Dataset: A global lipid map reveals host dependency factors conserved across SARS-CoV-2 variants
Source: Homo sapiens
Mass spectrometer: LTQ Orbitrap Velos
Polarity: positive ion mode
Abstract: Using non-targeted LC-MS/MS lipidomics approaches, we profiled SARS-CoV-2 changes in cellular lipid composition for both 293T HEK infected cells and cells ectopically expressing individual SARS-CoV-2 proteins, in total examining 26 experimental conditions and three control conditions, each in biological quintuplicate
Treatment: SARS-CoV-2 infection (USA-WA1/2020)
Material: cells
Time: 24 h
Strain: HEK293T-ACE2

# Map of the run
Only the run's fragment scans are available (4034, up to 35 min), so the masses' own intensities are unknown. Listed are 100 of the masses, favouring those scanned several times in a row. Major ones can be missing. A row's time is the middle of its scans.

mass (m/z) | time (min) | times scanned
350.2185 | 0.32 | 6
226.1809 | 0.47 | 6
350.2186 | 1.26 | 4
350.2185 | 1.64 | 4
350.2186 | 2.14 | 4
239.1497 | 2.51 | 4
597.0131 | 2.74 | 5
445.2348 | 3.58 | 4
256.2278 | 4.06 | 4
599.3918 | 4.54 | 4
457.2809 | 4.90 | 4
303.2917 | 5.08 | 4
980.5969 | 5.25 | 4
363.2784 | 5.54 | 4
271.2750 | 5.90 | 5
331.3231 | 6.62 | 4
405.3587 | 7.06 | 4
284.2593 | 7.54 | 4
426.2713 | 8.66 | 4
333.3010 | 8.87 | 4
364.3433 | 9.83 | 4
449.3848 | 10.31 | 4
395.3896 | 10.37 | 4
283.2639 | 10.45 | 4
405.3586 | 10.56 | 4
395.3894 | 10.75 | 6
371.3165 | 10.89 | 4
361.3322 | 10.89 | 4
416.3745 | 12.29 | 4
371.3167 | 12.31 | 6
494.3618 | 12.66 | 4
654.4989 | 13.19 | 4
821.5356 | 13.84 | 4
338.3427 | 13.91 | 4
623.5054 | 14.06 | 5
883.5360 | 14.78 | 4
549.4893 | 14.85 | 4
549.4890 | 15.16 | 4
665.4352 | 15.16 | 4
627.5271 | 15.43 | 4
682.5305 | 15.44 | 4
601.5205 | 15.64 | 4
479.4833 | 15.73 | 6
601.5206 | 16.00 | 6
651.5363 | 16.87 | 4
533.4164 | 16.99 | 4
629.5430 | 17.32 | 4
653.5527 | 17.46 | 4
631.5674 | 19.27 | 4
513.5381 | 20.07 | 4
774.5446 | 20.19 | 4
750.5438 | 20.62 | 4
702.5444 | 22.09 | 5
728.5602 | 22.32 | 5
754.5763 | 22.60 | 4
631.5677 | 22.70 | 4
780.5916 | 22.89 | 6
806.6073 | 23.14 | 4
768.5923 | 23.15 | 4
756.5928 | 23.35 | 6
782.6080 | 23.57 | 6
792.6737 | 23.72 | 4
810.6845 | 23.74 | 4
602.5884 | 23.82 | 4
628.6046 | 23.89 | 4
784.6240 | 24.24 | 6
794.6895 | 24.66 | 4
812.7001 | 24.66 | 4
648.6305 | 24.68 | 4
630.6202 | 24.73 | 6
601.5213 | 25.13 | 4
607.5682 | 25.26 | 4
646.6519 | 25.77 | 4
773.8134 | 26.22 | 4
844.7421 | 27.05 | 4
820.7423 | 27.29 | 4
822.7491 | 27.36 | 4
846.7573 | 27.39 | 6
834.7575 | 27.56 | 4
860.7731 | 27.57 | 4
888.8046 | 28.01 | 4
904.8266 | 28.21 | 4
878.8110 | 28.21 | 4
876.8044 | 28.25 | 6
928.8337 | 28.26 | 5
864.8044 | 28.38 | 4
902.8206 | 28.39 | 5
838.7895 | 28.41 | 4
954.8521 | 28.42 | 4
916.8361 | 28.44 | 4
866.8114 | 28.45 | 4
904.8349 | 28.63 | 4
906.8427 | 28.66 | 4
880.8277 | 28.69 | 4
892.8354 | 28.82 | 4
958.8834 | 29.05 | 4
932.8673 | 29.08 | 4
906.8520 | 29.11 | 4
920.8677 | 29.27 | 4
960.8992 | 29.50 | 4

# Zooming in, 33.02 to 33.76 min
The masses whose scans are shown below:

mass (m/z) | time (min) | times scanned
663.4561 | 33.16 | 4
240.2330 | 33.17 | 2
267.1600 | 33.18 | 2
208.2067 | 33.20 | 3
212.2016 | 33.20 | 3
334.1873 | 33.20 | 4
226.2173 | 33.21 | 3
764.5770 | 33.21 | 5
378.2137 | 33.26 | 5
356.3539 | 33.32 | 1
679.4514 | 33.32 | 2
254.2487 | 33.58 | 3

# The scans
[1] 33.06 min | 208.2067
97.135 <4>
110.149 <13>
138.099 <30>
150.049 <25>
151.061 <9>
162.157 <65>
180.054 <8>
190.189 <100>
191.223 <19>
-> Tentative composition C14H26N+. Much of the strong signal is not assigned to this ion.

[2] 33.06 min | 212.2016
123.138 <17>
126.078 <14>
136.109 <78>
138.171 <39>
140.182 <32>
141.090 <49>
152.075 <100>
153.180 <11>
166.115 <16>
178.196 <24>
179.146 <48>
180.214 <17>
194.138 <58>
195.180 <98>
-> Tentative composition C13H26NO+. Much of the strong signal is not assigned to this ion.

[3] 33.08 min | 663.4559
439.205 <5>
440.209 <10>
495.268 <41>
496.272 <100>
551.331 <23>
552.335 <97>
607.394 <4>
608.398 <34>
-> Likely Tris(2,4-di-tert-butylphenyl)phosphate, CC(C)(C)c1ccc(OP(=O)(Oc2ccc(C(C)(C)C)cc2C(C)(C)C)Oc2ccc(C(C)(C)C)cc2C(C)(C)C)c(C(C)(C)C)c1 (C42H63O4P, [M+H]+).

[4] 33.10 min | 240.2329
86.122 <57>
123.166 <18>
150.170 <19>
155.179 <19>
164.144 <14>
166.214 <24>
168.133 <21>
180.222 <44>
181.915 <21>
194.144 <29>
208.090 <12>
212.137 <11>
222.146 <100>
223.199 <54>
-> Tentative composition C15H30NO+. A better scan would help confirm this. Much of the strong signal is not assigned to this ion.

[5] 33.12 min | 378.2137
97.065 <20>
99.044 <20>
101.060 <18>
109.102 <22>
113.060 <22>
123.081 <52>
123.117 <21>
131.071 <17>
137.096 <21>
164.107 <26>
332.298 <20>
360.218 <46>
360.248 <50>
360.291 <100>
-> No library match. No formula scored well. Low-mass fragments fit 131.071 C6H11O3+, 123.117 C9H15+, 123.081 C8H11O+, 113.060 C6H9O2+, 109.102 C8H13+, 101.060 C5H9O2+, 99.044 C5H7O2+, 97.065 C6H9O+.

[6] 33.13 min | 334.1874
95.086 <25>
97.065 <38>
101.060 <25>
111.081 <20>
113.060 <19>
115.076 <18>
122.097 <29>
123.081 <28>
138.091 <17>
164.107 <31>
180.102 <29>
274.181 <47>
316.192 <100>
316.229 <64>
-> Tentative composition C15H28NO7+. This spectrum alone may not be enough to confirm it. (p = 0.74).
Peak formulas, by exact mass:
- 95.086 C7H11+
- 97.065 C6H9O+
- 101.060 C5H9O2+
- 111.081 C7H11O+
- 113.060 C6H9O2+
- 115.076 C6H11O2+
- 123.081 C8H11O+
- 164.107 C10H14NO+
- 180.102 C10H14NO2+

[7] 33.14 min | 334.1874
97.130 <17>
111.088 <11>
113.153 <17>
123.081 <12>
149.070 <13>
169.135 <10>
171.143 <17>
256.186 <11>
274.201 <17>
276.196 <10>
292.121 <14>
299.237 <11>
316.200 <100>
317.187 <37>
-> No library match. No formula scored well. Low-mass fragments fit 169.135 C9H17N2O+, 123.081 C8H11O+.

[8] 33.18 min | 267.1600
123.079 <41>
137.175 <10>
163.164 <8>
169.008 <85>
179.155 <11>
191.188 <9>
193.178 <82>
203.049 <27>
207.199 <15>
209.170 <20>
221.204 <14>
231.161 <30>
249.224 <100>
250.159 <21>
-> Ion formula C15H23O4+; adduct and structure open. A better scan would help confirm this. Much of the strong signal is not assigned to this ion.

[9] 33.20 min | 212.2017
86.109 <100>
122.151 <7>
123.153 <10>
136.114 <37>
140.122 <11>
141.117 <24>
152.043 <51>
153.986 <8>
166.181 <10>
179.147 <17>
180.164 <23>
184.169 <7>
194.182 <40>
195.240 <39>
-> Tentative composition C13H26NO+. Much of the strong signal is not assigned to this ion.

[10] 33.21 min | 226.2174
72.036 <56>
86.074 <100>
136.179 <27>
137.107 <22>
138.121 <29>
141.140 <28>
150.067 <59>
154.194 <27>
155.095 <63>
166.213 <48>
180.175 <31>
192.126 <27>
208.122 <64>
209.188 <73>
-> Tentative composition C14H28NO+. Much of the strong signal is not assigned to this ion.

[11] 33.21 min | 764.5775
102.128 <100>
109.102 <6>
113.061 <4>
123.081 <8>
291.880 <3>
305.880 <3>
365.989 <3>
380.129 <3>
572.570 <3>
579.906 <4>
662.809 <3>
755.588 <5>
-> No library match. No formula scored well. Low-mass fragments fit 123.081 C8H11O+, 109.102 C8H13+, 102.128 C6H16N+.

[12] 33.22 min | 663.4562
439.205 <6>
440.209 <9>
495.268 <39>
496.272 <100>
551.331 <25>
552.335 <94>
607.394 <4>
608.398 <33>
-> Likely Tris(2,4-di-tert-butylphenyl)phosphate, CC(C)(C)c1ccc(OP(=O)(Oc2ccc(C(C)(C)C)cc2C(C)(C)C)Oc2ccc(C(C)(C)C)cc2C(C)(C)C)c(C(C)(C)C)c1 (C42H63O4P, [M+H]+).

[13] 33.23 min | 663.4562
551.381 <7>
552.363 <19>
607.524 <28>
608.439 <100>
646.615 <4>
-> Likely Tris(2,4-di-tert-butylphenyl)phosphate, CC(C)(C)c1ccc(OP(=O)(Oc2ccc(C(C)(C)C)cc2C(C)(C)C)Oc2ccc(C(C)(C)C)cc2C(C)(C)C)c(C(C)(C)C)c1 (C42H63O4P, [M+H]+). (p = 0.77). Class: Organic phosphoric acids and derivatives. A better scan would help confirm this.
Ranked candidates for C42H63O4P [M+H]+:
- Tris(2,4-di-tert-butylphenyl)phosphate, CC(C)(C)c1ccc(OP(=O)(Oc2ccc(C(C)(C)C)cc2C(C)(C)C)Oc2ccc(C(C)(C)C)cc2C(C)(C)C)c(C(C)(C)C)c1 (77%)
- something else (23%)
Peak formulas, by exact mass:
- 608.439 C39H61O3P+•

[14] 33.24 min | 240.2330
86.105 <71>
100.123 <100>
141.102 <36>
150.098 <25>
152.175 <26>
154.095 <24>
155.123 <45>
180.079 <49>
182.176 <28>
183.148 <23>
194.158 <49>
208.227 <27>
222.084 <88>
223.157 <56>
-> Tentative composition C15H30NO+. A better scan would help confirm this. Much of the strong signal is not assigned to this ion.

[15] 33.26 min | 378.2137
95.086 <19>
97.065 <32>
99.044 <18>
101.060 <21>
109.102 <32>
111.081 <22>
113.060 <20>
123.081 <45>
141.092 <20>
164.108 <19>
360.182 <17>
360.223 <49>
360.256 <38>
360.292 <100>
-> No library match. No formula scored well. Low-mass fragments fit 164.108 C10H14NO+, 141.092 C8H13O2+, 123.081 C8H11O+, 113.060 C6H9O2+, 111.081 C7H11O+, 109.102 C8H13+, 101.060 C5H9O2+, 99.044 C5H7O2+, 97.065 C6H9O+, 95.086 C7H11+.

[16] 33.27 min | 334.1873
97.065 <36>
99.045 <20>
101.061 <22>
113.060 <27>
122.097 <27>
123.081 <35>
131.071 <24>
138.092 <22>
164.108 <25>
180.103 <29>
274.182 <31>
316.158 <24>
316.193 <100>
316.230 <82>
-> Tentative composition C15H28NO7+. This spectrum alone may not be enough to confirm it. (p = 0.75).
Peak formulas, by exact mass:
- 97.065 C6H9O+
- 99.045 C5H7O2+
- 101.061 C5H9O2+
- 113.060 C6H9O2+
- 123.081 C8H11O+
- 131.071 C6H11O3+
- 164.108 C10H14NO+
- 180.103 C10H14NO2+

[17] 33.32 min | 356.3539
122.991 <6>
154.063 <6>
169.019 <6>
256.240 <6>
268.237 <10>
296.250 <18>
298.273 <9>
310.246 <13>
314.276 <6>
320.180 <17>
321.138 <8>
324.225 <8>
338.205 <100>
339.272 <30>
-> Tentative composition C22H46NO2+. Much of the strong signal is not assigned to this ion.

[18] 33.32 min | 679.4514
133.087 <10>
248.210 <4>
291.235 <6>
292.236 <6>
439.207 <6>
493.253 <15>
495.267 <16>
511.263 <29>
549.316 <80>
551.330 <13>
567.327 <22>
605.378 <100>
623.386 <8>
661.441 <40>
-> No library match. No formula scored well. Precursor loses H2O to 661.441. Low-mass fragments fit 133.087 C6H13O3+.

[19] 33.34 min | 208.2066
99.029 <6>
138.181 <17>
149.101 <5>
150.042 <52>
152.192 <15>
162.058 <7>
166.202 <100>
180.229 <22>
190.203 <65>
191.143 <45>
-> Tentative composition C14H26N+. Much of the strong signal is not assigned to this ion.

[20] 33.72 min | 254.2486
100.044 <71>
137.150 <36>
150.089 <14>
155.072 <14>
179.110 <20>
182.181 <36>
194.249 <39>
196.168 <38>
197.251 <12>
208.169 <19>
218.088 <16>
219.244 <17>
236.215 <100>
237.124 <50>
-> Tentative composition C16H32NO+. Much of the strong signal is not assigned to this ion.

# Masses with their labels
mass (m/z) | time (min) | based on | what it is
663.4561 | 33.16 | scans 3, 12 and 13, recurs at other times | likely Tris(2,4-di-tert-butylphenyl)phosphate, C42H63O4P [M+H]+, usually a lab contaminant (perhaps background, or a peak's tail)
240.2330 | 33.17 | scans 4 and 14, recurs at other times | tentatively C15H30NO+ (the spectrum may be mixed) (perhaps background, or a peak's tail)
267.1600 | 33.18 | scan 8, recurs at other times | probably C15H23O4+ (the spectrum may be mixed) (perhaps background, or a peak's tail)
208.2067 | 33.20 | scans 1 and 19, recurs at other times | tentatively C14H26N+ (the spectrum may be mixed) (perhaps background, or a peak's tail)
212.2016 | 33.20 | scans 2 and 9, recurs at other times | tentatively C13H26NO+ (the spectrum may be mixed) (perhaps background, or a peak's tail)
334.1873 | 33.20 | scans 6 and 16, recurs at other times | tentatively C15H28NO7+ (perhaps background, or a peak's tail)
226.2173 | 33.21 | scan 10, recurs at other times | tentatively C14H28NO+ (the spectrum may be mixed) (perhaps background, or a peak's tail)
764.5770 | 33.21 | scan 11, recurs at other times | no label (perhaps background, or a peak's tail)
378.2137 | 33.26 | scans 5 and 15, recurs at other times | no label (perhaps background, or a peak's tail)
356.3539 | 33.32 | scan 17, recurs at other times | tentatively C22H46NO2+ (the spectrum may be mixed) (perhaps background, or a peak's tail)
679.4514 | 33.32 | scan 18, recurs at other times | no label (perhaps background, or a peak's tail)
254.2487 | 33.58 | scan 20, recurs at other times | tentatively C16H32NO+ (the spectrum may be mixed) (perhaps background, or a peak's tail)